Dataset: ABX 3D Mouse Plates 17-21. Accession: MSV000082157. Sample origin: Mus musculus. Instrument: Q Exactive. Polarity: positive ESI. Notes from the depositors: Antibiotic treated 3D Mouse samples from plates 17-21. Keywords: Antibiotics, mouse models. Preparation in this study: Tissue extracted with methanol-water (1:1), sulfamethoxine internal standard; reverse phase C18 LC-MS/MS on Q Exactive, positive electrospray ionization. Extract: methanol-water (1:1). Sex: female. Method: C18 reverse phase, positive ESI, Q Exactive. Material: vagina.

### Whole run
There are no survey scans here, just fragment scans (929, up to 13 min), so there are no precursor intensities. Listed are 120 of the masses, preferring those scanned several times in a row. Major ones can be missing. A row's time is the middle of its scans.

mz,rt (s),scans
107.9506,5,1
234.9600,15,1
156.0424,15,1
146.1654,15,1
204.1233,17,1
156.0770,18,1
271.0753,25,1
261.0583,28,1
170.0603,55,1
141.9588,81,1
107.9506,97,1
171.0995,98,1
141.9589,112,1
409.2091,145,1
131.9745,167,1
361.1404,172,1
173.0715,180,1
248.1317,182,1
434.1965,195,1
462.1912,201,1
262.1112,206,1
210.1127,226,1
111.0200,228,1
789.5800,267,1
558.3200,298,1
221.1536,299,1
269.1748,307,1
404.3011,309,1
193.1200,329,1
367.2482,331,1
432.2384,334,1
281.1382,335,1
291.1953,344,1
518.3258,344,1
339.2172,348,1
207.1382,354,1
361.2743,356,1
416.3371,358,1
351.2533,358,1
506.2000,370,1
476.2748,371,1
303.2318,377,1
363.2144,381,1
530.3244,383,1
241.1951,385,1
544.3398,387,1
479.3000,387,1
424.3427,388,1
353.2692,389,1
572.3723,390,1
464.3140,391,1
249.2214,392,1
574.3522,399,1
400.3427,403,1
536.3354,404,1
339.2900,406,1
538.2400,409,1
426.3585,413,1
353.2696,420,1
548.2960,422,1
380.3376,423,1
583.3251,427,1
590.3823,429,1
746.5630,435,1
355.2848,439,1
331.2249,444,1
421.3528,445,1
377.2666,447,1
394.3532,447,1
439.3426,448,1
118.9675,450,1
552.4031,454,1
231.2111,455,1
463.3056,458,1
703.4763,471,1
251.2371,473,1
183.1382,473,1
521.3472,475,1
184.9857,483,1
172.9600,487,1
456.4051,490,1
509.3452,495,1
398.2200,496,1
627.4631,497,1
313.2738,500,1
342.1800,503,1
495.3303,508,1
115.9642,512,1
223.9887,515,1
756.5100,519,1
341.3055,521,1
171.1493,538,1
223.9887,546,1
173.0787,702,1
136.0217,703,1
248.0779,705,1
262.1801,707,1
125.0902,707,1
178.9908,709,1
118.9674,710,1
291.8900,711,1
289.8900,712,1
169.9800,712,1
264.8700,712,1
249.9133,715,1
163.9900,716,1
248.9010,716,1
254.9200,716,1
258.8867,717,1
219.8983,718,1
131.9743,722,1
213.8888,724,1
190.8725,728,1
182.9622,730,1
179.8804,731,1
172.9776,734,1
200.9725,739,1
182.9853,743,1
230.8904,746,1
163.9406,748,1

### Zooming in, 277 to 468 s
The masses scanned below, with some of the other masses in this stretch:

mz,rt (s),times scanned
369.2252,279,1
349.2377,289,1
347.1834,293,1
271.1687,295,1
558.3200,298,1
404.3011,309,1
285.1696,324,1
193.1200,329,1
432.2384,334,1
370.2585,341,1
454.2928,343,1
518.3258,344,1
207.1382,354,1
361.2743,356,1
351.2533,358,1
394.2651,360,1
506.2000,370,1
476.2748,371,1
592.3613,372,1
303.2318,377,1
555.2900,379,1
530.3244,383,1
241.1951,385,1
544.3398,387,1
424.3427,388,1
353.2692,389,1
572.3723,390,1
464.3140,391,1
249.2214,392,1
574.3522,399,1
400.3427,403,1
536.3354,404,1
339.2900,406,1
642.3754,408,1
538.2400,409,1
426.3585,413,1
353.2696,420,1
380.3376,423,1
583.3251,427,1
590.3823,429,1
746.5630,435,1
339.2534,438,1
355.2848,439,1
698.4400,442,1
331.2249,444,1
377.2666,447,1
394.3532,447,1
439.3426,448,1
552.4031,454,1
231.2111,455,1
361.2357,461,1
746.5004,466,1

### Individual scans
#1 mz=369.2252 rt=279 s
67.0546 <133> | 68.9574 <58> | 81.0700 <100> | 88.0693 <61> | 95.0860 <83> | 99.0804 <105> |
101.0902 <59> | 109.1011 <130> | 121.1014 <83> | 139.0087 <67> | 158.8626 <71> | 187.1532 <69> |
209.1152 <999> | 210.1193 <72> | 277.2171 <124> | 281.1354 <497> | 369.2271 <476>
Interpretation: Tentative composition C18H34NaO6+. Estimated probability 0.70.
Peaks:
- m/z 67.0546 C5H7+
- m/z 81.0700 C6H9+
- m/z 95.0860 C7H11+
- m/z 99.0804 C6H11O+
- m/z 109.1011 C8H13+
- m/z 121.1014 C9H13+
- m/z 209.1152 C10H18NaO3+
- m/z 277.2171 C18H29O2+
- m/z 281.1354 C13H22NaO5+
- m/z 369.2271 C18H34NaO6+ precursor

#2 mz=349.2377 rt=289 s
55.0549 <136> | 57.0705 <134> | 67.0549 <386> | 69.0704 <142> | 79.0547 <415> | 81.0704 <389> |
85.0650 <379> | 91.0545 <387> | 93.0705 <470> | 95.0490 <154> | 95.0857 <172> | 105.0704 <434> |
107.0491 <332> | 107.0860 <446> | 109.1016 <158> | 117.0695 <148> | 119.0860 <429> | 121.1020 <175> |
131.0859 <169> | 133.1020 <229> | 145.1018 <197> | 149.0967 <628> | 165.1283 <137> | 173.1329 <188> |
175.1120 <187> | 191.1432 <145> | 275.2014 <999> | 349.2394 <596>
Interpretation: A weak lead: MG 18:4;O, C21H34O5, [M+H-H2O]+. Estimated probability 0.55.
Peaks:
- m/z 55.0549 C4H7+
- m/z 57.0705 C4H9+
- m/z 67.0549 C5H7+
- m/z 69.0704 C5H9+
- m/z 79.0547 C6H7+
- m/z 81.0704 C6H9+
- m/z 85.0650 C5H9O+
- m/z 91.0545 C7H7+
- m/z 93.0705 C7H9+
- m/z 95.0490 C6H7O+
- m/z 95.0857 C7H11+
- m/z 105.0704 C8H9+
- m/z 107.0491 C7H7O+
- m/z 107.0860 C8H11+
- m/z 109.1016 C8H13+
- m/z 117.0695 C9H9+
- m/z 119.0860 C9H11+
- m/z 121.1020 C9H13+
- m/z 131.0859 C10H11+
- m/z 133.1020 C10H13+
- m/z 145.1018 C11H13+
- m/z 149.0967 C10H13O+
- m/z 165.1283 C11H17O+
- m/z 173.1329 C13H17+
- m/z 175.1120 C12H15O+
- m/z 191.1432 C13H19O+
- m/z 275.2014 C18H27O2+
- m/z 349.2394 C21H33O4+ precursor

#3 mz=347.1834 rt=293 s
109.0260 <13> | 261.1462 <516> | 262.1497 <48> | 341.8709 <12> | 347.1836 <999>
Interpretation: C18H28NaO5+; most likely C18H28O5 as [M+Na]+. No structure assigned. Estimated probability 0.94.
Peaks:
- m/z 261.1462 C14H22NaO3+
- m/z 347.1836 C18H28NaO5+ precursor

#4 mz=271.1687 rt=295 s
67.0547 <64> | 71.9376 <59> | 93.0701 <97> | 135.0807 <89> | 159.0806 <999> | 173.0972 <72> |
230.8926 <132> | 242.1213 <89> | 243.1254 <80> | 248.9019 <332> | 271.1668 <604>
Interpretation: By mass alone: 135.0807 C9H11O+, 93.0701 C7H9+, 67.0547 C5H7+. No formula scored well. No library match.

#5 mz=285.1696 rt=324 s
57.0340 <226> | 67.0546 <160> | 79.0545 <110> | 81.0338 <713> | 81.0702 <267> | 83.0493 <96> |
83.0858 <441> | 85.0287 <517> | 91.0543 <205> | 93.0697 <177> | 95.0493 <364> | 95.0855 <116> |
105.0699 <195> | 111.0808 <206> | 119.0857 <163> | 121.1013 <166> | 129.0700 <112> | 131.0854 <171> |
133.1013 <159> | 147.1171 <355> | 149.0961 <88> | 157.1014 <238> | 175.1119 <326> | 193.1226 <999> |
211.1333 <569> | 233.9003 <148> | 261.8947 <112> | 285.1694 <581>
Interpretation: The ion is C15H25O5+. Estimated probability 1.00. Likely class: Fatty Acyls.
Peaks:
- m/z 57.0340 C3H5O+
- m/z 67.0546 C5H7+
- m/z 79.0545 C6H7+
- m/z 81.0338 C5H5O+
- m/z 81.0702 C6H9+
- m/z 83.0493 C5H7O+
- m/z 83.0858 C6H11+
- m/z 85.0287 C4H5O2+
- m/z 91.0543 C7H7+
- m/z 93.0697 C7H9+
- m/z 95.0493 C6H7O+
- m/z 95.0855 C7H11+
- m/z 105.0699 C8H9+
- m/z 111.0808 C7H11O+
- m/z 119.0857 C9H11+
- m/z 121.1013 C9H13+
- m/z 129.0700 C10H9+
- m/z 131.0854 C10H11+
- m/z 133.1013 C10H13+
- m/z 147.1171 C11H15+
- m/z 149.0961 C10H13O+
- m/z 157.1014 C12H13+
- m/z 175.1119 C12H15O+
- m/z 193.1226 C12H17O2+
- m/z 211.1333 C12H19O3+
- m/z 285.1694 C15H25O5+ precursor

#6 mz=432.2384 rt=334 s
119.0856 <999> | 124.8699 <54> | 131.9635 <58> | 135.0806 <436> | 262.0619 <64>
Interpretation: Tentative composition C24H34NO6+. Estimated probability 0.89.
Peaks:
- m/z 119.0856 C9H11+
- m/z 135.0806 C9H11O+

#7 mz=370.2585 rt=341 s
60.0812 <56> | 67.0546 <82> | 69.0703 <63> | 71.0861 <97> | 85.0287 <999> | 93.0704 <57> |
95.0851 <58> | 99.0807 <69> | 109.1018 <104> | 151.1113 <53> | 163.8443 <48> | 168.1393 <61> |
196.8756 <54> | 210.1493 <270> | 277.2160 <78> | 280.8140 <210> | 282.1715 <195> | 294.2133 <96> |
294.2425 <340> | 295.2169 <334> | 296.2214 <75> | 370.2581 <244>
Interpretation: Lipid: CAR 13:2;O (C20H35NO5, [M+H]+).
Peaks:
- m/z 60.0812 C3H10N+
- m/z 67.0546 C5H7+
- m/z 69.0703 C5H9+
- m/z 71.0861 C5H11+
- m/z 85.0287 C4H5O2+
- m/z 93.0704 C7H9+
- m/z 95.0851 C7H11+
- m/z 99.0807 C6H11O+
- m/z 109.1018 C8H13+
- m/z 151.1113 C10H15O+
- m/z 168.1393 C10H18NO+
- m/z 210.1493 C12H20NO2+
- m/z 277.2160 C18H29O2+
- m/z 282.1715 C15H24NO4+
- m/z 294.2425 C18H32NO2+
- m/z 370.2581 C20H36NO5+ precursor

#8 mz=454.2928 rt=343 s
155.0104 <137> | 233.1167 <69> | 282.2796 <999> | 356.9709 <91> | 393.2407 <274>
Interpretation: The ion is C21H45NO7P+. Estimated probability 0.91.
Peaks:
- m/z 155.0104 C3H8O5P+
- m/z 233.1167 C14H17O3+
- m/z 282.2796 C18H36NO+
- m/z 393.2407 C19H38O6P+
Candidates for C21H44NO7P [M+H]+, with the chance of each:
- GPNAE 16:0, CCCCCCCCCCCCCCCC(=O)NCCOP(=O)(O)OCC(O)CO: 35%
- something else: 65%

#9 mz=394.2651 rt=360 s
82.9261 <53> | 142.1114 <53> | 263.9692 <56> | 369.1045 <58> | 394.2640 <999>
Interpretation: Tentative composition C21H38NaO5+. The selected precursor is its M+1 isotope peak.

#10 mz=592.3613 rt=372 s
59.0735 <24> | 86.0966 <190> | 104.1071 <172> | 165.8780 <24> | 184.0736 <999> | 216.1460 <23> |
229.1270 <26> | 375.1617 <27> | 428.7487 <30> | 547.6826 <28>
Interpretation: Tentative composition C29H55NO9P+. Estimated probability 0.60.
Peaks:
- m/z 86.0966 C5H12N+
- m/z 104.1071 C5H14NO+
- m/z 184.0736 C5H15NO4P+

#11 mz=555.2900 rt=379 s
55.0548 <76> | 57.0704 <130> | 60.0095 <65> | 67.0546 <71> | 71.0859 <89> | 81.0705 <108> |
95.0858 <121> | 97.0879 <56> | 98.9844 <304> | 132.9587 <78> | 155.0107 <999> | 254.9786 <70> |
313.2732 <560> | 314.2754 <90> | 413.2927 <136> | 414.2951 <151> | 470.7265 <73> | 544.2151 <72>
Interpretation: By mass alone: 95.0858 C7H11+, 81.0705 C6H9+, 71.0859 C5H11+, 67.0546 C5H7+, 57.0704 C4H9+, 55.0548 C4H7+. No formula scored well. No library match.

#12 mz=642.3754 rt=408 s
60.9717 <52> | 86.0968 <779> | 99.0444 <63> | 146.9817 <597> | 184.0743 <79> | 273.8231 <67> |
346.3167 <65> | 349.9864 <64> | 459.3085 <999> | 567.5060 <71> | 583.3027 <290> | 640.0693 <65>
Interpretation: Tentative composition C31H58NNaO9P+.
Peaks:
- m/z 86.0968 C5H12N+
- m/z 99.0444 C5H7O2+
- m/z 146.9817 C2H5NaO4P+
- m/z 583.3027 C28H49NaO9P+

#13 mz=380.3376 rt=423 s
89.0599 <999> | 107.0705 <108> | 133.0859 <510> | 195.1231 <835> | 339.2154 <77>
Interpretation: Tentatively 3,6,9,12-Tetraoxatetracosan-1-ol, CCCCCCCCCCCCOCCOCCOCCOCCO or a related isomer (C20H42O5, [M+NH4]+). Estimated probability 0.69.
Peaks:
- m/z 107.0705 C4H11O3+
- m/z 195.1231 C8H19O5+

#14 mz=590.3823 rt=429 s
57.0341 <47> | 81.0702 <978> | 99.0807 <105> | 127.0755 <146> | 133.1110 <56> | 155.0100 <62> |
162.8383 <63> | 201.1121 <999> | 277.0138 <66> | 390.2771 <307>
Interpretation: Tentative composition C30H57NO8P+.
Peaks:
- m/z 57.0341 C3H5O+
- m/z 81.0702 C6H9+
- m/z 99.0807 C6H11O+
- m/z 127.0755 C7H11O2+
- m/z 155.0100 C3H8O5P+
- m/z 201.1121 C10H17O4+
- m/z 390.2771 C20H41NO4P+

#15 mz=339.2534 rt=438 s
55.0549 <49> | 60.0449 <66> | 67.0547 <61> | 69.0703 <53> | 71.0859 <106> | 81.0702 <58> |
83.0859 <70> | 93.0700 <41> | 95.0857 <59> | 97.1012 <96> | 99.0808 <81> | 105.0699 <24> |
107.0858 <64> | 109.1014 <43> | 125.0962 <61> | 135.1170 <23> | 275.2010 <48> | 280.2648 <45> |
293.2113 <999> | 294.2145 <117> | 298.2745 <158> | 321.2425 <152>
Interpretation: A weak lead: FA 18:3;O2 ethyl ester, C20H34O4, [M+H]+. Estimated probability 0.56.
Peaks:
- m/z 55.0549 C4H7+
- m/z 67.0547 C5H7+
- m/z 69.0703 C5H9+
- m/z 71.0859 C5H11+
- m/z 81.0702 C6H9+
- m/z 83.0859 C6H11+
- m/z 93.0700 C7H9+
- m/z 95.0857 C7H11+
- m/z 97.1012 C7H13+
- m/z 99.0808 C6H11O+
- m/z 107.0858 C8H11+
- m/z 109.1014 C8H13+
- m/z 125.0962 C8H13O+
- m/z 275.2010 C18H27O2+
- m/z 293.2113 C18H29O3+
- m/z 321.2425 C20H33O3+

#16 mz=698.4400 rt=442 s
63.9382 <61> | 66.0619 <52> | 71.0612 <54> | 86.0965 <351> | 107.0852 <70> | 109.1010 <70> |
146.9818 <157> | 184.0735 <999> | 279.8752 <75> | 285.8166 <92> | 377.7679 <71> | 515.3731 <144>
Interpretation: Tentative composition C35H66NNaO9P+. Estimated probability 0.47.
Peaks:
- m/z 86.0965 C5H12N+
- m/z 107.0852 C8H11+
- m/z 109.1010 C8H13+
- m/z 146.9818 C2H5NaO4P+

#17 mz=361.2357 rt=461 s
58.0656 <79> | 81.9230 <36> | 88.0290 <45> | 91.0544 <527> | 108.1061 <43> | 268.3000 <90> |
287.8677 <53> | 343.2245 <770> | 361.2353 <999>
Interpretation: C20H34NaO4+; most likely C20H34O4 as [M+Na]+. No structure assigned. Estimated probability 0.75.
Peaks:
- m/z 91.0544 C7H7+
- m/z 343.2245 C20H32NaO3+
- m/z 361.2353 C20H34NaO4+ precursor

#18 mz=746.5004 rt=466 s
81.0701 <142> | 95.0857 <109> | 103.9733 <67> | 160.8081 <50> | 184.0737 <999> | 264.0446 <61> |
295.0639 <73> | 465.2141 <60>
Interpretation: By mass alone: 95.0857 C7H11+, 81.0701 C6H9+. Tentative formulas, best first: C46H68NO7+ 0.49; C39H73NO10P+ 0.09. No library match.

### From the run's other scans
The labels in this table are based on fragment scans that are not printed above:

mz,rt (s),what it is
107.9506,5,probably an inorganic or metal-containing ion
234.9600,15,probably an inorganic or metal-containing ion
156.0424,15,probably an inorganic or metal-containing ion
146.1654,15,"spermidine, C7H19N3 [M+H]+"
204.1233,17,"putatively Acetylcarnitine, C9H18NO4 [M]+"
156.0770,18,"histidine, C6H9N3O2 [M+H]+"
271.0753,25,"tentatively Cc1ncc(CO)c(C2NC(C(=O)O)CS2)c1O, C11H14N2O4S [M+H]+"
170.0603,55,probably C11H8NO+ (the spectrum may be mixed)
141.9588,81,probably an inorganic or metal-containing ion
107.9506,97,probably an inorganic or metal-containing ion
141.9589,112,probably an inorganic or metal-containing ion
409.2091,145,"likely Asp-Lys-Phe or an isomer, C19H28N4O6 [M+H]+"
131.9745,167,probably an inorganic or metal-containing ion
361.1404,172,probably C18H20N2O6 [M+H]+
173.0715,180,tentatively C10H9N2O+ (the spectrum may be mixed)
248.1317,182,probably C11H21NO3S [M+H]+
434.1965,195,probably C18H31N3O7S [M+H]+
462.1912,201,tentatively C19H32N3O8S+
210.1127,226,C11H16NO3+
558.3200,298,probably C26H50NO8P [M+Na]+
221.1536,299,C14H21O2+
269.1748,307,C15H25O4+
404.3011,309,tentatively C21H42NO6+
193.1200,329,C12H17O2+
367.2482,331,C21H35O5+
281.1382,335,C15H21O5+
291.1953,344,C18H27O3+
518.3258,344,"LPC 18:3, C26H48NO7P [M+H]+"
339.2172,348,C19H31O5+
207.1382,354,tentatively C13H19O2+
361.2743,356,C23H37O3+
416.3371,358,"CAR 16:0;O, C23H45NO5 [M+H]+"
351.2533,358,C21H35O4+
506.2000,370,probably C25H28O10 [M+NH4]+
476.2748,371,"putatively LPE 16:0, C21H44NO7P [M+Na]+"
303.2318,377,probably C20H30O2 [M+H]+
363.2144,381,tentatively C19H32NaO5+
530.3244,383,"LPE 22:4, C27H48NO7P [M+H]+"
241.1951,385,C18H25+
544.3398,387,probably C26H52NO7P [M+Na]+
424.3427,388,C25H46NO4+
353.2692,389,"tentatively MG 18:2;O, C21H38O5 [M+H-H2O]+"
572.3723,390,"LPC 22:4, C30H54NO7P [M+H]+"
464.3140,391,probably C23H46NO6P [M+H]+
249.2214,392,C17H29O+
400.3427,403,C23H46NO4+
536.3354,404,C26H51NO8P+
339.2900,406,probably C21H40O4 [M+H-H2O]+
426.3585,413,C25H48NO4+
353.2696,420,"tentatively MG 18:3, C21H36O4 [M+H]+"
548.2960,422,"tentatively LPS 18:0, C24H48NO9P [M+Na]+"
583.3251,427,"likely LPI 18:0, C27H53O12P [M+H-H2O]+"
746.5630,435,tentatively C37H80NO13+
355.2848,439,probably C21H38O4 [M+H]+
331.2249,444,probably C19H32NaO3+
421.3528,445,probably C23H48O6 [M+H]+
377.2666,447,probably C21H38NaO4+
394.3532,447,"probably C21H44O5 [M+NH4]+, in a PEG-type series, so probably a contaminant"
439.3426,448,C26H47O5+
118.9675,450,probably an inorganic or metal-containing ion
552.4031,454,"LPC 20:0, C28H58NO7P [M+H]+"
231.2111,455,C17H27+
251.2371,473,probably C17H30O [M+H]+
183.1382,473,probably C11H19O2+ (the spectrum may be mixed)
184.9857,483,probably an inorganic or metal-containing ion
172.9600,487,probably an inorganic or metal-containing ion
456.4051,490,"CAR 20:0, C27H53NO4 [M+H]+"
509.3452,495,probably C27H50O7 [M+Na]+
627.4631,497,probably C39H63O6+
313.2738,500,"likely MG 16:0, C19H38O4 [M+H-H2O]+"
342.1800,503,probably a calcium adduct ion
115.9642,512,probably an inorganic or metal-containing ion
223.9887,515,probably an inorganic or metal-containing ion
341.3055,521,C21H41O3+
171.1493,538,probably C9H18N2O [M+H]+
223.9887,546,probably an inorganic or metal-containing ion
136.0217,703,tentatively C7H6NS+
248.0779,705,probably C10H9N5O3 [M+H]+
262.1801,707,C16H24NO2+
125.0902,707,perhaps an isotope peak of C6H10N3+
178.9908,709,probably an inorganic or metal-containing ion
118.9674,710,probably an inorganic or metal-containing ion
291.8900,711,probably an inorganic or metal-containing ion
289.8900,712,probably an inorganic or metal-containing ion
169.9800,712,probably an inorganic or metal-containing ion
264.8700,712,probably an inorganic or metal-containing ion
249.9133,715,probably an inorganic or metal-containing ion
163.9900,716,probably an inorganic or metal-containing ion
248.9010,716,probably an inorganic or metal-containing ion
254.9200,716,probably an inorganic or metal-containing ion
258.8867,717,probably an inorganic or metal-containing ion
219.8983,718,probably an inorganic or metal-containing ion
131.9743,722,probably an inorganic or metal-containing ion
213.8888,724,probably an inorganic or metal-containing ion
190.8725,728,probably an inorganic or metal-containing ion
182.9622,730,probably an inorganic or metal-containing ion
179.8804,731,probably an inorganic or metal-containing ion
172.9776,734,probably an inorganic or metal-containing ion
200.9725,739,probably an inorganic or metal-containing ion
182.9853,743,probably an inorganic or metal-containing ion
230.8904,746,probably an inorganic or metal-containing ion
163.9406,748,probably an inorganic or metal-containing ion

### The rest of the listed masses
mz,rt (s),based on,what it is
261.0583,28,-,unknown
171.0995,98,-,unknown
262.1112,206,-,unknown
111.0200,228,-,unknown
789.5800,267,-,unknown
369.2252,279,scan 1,tentatively C18H34NaO6+
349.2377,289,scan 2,"tentatively MG 18:4;O, C21H34O5 [M+H-H2O]+"
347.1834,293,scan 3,probably C18H28O5 [M+Na]+
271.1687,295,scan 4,unknown
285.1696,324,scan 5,C15H25O5+
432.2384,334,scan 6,tentatively C24H34NO6+
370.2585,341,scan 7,"CAR 13:2;O, C20H35NO5 [M+H]+"
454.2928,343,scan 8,C21H45NO7P+
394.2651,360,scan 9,perhaps an isotope peak of C21H38NaO5+
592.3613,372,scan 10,tentatively C29H55NO9P+
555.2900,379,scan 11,unknown
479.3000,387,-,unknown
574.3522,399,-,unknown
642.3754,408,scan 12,tentatively C31H58NNaO9P+
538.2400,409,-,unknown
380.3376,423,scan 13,"tentatively 3,6,9,12-Tetraoxatetracosan-1-ol or an isomer, C20H42O5 [M+NH4]+, usually a lab contaminant"
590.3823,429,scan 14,tentatively C30H57NO8P+
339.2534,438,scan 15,"tentatively FA 18:3;O2 ethyl ester, C20H34O4 [M+H]+"
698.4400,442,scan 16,tentatively C35H66NNaO9P+
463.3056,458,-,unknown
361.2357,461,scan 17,probably C20H34O4 [M+Na]+
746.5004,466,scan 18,unknown
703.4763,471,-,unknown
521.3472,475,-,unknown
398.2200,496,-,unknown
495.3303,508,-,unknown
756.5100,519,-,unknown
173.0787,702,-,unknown